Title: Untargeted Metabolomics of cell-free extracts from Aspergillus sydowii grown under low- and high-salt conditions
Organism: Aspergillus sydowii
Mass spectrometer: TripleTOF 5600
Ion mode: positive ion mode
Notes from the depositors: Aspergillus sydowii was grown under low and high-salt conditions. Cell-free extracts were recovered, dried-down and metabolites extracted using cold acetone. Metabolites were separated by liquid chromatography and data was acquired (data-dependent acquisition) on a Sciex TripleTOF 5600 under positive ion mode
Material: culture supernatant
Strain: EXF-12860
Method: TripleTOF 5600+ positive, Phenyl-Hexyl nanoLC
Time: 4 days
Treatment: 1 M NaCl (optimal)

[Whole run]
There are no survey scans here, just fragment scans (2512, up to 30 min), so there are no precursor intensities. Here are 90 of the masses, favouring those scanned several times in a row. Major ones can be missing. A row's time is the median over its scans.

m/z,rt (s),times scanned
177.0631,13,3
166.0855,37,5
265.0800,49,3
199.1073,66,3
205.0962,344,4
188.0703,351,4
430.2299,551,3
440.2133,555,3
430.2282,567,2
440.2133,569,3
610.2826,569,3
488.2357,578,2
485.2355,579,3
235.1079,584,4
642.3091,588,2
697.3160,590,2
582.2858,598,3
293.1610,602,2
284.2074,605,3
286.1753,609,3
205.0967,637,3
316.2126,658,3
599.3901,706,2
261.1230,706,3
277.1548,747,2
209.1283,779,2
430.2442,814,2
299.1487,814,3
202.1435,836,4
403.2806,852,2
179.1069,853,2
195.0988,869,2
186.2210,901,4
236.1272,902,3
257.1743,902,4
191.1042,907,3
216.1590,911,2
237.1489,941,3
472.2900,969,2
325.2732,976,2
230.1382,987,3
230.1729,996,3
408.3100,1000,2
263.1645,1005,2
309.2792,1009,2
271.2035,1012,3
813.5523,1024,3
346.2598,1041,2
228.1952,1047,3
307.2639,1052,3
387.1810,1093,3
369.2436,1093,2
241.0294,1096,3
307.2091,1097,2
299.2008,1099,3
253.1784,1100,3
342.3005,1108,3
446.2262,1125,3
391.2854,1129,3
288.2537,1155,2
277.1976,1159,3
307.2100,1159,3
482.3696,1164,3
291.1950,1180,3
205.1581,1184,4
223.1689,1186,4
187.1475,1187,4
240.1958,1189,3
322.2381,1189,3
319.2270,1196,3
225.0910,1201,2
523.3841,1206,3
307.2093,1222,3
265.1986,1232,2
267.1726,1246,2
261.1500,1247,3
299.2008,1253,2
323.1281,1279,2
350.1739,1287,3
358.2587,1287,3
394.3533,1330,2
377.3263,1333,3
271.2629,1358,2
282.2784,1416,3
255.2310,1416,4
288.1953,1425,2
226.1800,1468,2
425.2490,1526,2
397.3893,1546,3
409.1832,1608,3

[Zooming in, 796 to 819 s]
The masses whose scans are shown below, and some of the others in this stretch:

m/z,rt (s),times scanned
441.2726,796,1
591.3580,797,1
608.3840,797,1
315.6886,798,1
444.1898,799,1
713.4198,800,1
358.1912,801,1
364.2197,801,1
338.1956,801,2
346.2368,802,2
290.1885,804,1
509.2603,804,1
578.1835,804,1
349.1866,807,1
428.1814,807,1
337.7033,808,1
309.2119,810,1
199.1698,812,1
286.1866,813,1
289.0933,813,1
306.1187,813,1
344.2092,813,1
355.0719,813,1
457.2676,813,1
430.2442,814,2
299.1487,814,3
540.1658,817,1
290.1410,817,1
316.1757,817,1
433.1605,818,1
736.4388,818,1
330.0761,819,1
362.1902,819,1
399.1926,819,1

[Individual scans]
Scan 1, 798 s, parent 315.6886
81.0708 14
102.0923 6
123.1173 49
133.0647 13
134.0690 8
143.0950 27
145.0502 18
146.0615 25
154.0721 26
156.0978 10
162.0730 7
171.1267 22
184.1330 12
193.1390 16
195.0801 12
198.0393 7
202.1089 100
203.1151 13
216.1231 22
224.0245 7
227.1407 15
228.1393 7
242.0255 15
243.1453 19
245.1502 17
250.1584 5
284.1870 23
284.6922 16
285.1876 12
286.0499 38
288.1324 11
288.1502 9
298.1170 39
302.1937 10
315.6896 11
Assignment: Small ions: 81.0708 C6H9+. No formula scored well. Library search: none.

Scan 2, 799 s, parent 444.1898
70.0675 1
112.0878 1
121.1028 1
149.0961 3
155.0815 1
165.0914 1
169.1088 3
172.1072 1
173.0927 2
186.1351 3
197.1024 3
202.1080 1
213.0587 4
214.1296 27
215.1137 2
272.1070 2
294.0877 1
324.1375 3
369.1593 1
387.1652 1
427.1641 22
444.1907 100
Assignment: Ion C18H30N5O6S+, likely [M+H]+ of C18H29N5O6S; structure open. Confidence 0.98. Likely class: Carboxylic acids and derivatives.
Assigned peaks: 149.0961 C10H13O+; 169.1088 C7H13N4O+; 173.0927 C7H13N2O3+; 186.1351 C7H16N5O+; 213.0587 C10H13O3S+; 214.1296 C8H16N5O2+; 215.1137 C8H15N4O3+; 272.1070 C11H18N3O3S+; 294.0877 C8H16N5O5S+; 324.1375 C15H22N3O3S+; 369.1593 C16H25N4O4S+; 427.1641 C18H27N4O6S+; 444.1907 C18H30N5O6S+ (precursor)

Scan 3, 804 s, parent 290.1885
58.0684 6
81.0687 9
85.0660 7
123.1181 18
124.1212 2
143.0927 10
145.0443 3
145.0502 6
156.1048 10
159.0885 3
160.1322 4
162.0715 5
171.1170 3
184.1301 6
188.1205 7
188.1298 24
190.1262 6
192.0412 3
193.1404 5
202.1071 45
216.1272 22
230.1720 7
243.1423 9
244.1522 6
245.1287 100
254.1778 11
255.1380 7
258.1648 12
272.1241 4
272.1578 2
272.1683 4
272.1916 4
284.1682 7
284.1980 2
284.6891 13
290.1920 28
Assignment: Precursor loses CH4O to 258.1648. Small ions: 123.1181 C9H15+. No formula scored well. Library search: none.

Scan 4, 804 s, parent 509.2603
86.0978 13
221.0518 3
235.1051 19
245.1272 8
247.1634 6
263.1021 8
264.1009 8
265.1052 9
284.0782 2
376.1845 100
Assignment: Ion C24H37N4O8+, likely [M+H]+ of C24H36N4O8; structure open. Confidence 0.92. Likely class: Polypeptides.
Assigned peaks: 86.0978 C5H12N+; 235.1051 C7H15N4O5+; 247.1634 C11H23N2O4+; 263.1021 C13H15N2O4+

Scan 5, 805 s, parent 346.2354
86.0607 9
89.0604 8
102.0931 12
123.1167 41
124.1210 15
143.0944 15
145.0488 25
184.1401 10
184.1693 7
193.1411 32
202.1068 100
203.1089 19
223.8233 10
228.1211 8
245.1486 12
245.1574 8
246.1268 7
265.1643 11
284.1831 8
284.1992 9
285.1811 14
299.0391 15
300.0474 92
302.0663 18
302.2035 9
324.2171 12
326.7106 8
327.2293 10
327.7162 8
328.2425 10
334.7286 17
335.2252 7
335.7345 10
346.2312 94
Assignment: Small ions: 102.0931 C5H12NO+, 89.0604 C4H9O2+, 86.0607 C4H8NO+. No formula scored well. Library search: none.

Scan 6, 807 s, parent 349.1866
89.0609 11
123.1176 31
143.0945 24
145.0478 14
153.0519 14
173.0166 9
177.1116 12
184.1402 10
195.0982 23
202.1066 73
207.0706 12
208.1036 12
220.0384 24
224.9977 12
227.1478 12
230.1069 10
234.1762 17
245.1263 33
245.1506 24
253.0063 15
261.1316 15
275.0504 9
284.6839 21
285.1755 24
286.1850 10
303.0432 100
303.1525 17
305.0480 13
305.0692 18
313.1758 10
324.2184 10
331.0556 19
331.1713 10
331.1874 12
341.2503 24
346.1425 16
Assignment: Small ions: 123.1176 C9H15+, 89.0609 C4H9O2+. No formula scored well. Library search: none.

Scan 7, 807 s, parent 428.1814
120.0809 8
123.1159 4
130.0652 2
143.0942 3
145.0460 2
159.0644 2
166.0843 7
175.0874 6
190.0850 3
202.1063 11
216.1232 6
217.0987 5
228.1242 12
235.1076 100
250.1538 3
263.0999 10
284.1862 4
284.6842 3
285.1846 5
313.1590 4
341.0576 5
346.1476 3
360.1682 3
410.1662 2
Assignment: Candidate ion formulas, none certain: C22H26N3O6+, score 0.33. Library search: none.

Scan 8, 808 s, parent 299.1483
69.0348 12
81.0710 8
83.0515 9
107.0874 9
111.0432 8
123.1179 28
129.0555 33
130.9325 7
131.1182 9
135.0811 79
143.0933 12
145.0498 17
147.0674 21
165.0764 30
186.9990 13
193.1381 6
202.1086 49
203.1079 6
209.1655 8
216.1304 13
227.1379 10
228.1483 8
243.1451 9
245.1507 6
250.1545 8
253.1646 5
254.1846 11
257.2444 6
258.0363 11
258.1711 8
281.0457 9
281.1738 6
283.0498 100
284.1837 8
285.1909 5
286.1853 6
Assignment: Best ion formula, uncertain: C15H23O6+. This scan alone may not settle the call.

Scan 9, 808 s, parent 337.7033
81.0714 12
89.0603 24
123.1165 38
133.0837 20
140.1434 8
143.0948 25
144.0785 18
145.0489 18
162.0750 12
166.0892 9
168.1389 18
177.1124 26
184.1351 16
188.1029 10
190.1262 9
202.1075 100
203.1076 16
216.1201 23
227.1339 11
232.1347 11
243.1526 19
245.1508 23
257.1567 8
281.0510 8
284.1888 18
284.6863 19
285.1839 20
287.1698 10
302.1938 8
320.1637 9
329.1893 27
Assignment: Small ions: 89.0603 C4H9O2+, 81.0714 C6H9+. Commonly read as 89.0603 (polyethylene glycol unit), though other structures fit. No formula scored well. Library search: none.

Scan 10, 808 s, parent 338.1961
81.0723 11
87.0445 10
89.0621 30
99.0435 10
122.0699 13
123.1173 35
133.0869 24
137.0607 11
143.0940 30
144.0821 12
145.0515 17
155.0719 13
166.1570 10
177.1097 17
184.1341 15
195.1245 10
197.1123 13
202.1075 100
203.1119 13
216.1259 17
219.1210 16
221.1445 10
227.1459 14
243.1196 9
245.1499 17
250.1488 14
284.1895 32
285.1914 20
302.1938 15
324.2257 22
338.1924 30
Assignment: Small ions: 123.1173 C9H15+, 87.0445 C4H7O2+. No formula scored well. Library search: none.

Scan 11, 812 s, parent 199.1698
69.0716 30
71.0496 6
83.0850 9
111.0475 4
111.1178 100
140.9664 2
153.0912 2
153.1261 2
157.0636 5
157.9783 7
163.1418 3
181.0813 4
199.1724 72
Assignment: Small ions: 111.1178 C8H15+, 83.0850 C6H11+. No formula scored well. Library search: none.

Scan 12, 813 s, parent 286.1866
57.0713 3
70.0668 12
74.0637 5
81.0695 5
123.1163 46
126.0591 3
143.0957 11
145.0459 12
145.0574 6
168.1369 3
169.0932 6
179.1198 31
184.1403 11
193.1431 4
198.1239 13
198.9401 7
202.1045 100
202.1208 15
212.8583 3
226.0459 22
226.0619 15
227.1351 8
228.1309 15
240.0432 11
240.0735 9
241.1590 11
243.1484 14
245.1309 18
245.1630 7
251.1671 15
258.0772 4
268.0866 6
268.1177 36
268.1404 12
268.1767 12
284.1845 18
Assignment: Precursor loses H2O to 268.1767. Small ions: 70.0668 C4H8N+. No formula scored well. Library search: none.

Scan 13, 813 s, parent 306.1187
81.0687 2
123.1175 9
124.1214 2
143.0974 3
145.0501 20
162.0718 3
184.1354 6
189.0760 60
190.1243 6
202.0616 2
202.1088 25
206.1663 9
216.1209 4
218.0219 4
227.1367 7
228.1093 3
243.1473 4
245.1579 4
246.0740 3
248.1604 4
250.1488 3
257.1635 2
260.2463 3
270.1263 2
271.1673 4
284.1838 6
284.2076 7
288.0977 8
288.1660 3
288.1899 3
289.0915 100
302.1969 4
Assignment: Precursor loses NH3 to 289.0915. Candidate ion formulas, none certain: C12H20NO8+, score 0.69. Top candidate: [M+NH4]+ of C12H16O8. Under C12H20NO8+: fragments: 289.0915 C12H17O8+, 202.1088 C9H16NO4+, 189.0760 C8H13O5+, 145.0501 C6H9O4+, 123.1175 C9H15+. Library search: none.

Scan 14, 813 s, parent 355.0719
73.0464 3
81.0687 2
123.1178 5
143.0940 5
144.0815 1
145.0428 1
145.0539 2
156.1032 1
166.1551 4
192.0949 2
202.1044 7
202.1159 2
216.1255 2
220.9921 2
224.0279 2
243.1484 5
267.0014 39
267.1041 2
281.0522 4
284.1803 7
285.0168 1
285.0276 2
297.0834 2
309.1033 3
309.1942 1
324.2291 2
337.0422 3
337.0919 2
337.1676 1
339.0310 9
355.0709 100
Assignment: Reads as siloxane background ion. This scan alone may not settle the call. Confidence 0.92.

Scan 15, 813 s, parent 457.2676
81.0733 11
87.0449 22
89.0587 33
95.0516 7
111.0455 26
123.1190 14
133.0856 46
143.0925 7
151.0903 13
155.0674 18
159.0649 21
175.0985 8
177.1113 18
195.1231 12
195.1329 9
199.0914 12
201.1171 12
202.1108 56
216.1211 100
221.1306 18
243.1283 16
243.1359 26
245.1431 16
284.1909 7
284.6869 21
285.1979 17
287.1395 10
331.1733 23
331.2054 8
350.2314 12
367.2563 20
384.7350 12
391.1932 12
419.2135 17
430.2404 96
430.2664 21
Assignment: Small ions: 111.0455 C6H7O2+, 89.0587 C4H9O2+, 87.0449 C4H7O2+. Commonly read as 89.0587 (polyethylene glycol unit), though other structures fit. No formula scored well. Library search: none.

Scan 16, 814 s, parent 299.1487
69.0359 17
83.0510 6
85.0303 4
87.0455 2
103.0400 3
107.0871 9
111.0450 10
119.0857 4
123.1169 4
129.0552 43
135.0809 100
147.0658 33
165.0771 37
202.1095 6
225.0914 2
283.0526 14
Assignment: Ion C15H23O6+, likely [M+H]+ of C15H22O6; structure open. Confidence 0.93.
Assigned peaks: 107.0871 C8H11+; 111.0450 C6H7O2+; 129.0552 C6H9O3+; 135.0809 C9H11O+; 147.0658 C6H11O4+; 165.0771 C6H13O5+
Candidates for C15H22O6 [M+H]+, with the chance of each: Cc1ccc(C2OC(CO)C(O)C(C(O)CO)O2)cc1C: 0.07; CCC1(c2ccccc2)OC(C(O)CO)C(C(O)CO)O1: 0.03; not listed: 0.90

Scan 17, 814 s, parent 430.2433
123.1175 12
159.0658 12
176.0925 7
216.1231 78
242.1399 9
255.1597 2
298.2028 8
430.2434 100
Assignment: Likely COC(=O)CCC(=O)OCCN1C(C)(C)CC(OC(=O)CCC(=O)OC)CC1(C)C (C21H35NO8, [M+H]+). Confidence 0.76. Likely class: Carboxylic acids and derivatives.
Assigned peaks: 123.1175 C9H15+; 159.0658 C7H11O4+ from *CCOC(=O)CCC(=O)OC; 176.0925 C7H14NO4+; 216.1231 C10H18NO4+; 242.1399 C12H20NO4+; 298.2028 C16H28NO4+; 430.2434 C21H36NO8+ (precursor)
Candidates for C21H35NO8 [M+H]+, with the chance of each: COC(=O)CCC(=O)OCCN1C(C)(C)CC(OC(=O)CCC(=O)OC)CC1(C)C: 0.76; not listed: 0.24

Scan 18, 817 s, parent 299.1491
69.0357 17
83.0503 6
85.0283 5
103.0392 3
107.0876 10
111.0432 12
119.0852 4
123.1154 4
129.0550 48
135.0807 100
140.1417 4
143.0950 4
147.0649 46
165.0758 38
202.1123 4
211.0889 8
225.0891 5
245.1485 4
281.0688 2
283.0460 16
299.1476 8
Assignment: Ion C15H23O6+, likely [M+H]+ of C15H22O6; structure open. Confidence 0.92.
Assigned peaks: 83.0503 C5H7O+; 85.0283 C4H5O2+; 111.0432 C6H7O2+; 119.0852 C9H11+; 129.0550 C6H9O3+; 135.0807 C9H11O+; 147.0649 C6H11O4+; 165.0758 C6H13O5+; 299.1476 C15H23O6+ (precursor)
Candidates for C15H22O6 [M+H]+, with the chance of each: Cc1ccc(C2OC(CO)C(O)C(C(O)CO)O2)cc1C: 0.07; CCC1(c2ccccc2)OC(C(O)CO)C(C(O)CO)O1: 0.03; not listed: 0.90

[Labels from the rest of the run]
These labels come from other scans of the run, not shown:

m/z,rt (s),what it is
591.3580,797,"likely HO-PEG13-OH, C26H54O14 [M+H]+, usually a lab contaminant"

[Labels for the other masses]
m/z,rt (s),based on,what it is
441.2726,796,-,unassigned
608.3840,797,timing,"probably [M+NH4]+ of the molecule that gives 591.3580 (likely HO-PEG13-OH), usually a lab contaminant"
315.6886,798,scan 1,unassigned
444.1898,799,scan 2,probably C18H29N5O6S [M+H]+
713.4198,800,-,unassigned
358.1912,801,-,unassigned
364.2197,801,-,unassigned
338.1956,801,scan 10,unassigned
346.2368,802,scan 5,unassigned
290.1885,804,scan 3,unassigned
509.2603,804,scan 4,probably C24H36N4O8 [M+H]+
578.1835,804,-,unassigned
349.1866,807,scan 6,unassigned
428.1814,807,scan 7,unassigned
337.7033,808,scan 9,unassigned
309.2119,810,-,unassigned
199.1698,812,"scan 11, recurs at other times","unassigned (perhaps background, or a peak's tail)"
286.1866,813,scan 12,unassigned
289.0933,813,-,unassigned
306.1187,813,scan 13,unassigned
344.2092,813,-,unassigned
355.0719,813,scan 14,probably a siloxane background ion
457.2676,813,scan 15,unassigned
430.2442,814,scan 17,"likely COC(=O)CCC(=O)OCCN1C(C)(C)CC(OC(=O)CCC(=O)OC)CC1(C)C, C21H35NO8 [M+H]+, usually a lab contaminant"
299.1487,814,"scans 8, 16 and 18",probably C15H22O6 [M+H]+
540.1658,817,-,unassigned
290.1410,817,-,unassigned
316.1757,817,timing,probably [M+NH4]+ of the molecule that gives 299.1487 (C15H22O6)
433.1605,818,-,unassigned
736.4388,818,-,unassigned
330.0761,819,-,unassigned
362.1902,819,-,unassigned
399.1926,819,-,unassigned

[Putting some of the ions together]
- At 797 s, 2 masses probably come from one molecule, likely HO-PEG13-OH (C26H54O14), usually a lab contaminant: 591.3580 [M+H]+ and 608.3840 [M+NH4]+.
- At 814 s, 2 masses probably come from one molecule, C15H22O6: 299.1487 [M+H]+ and 316.1757 [M+NH4]+.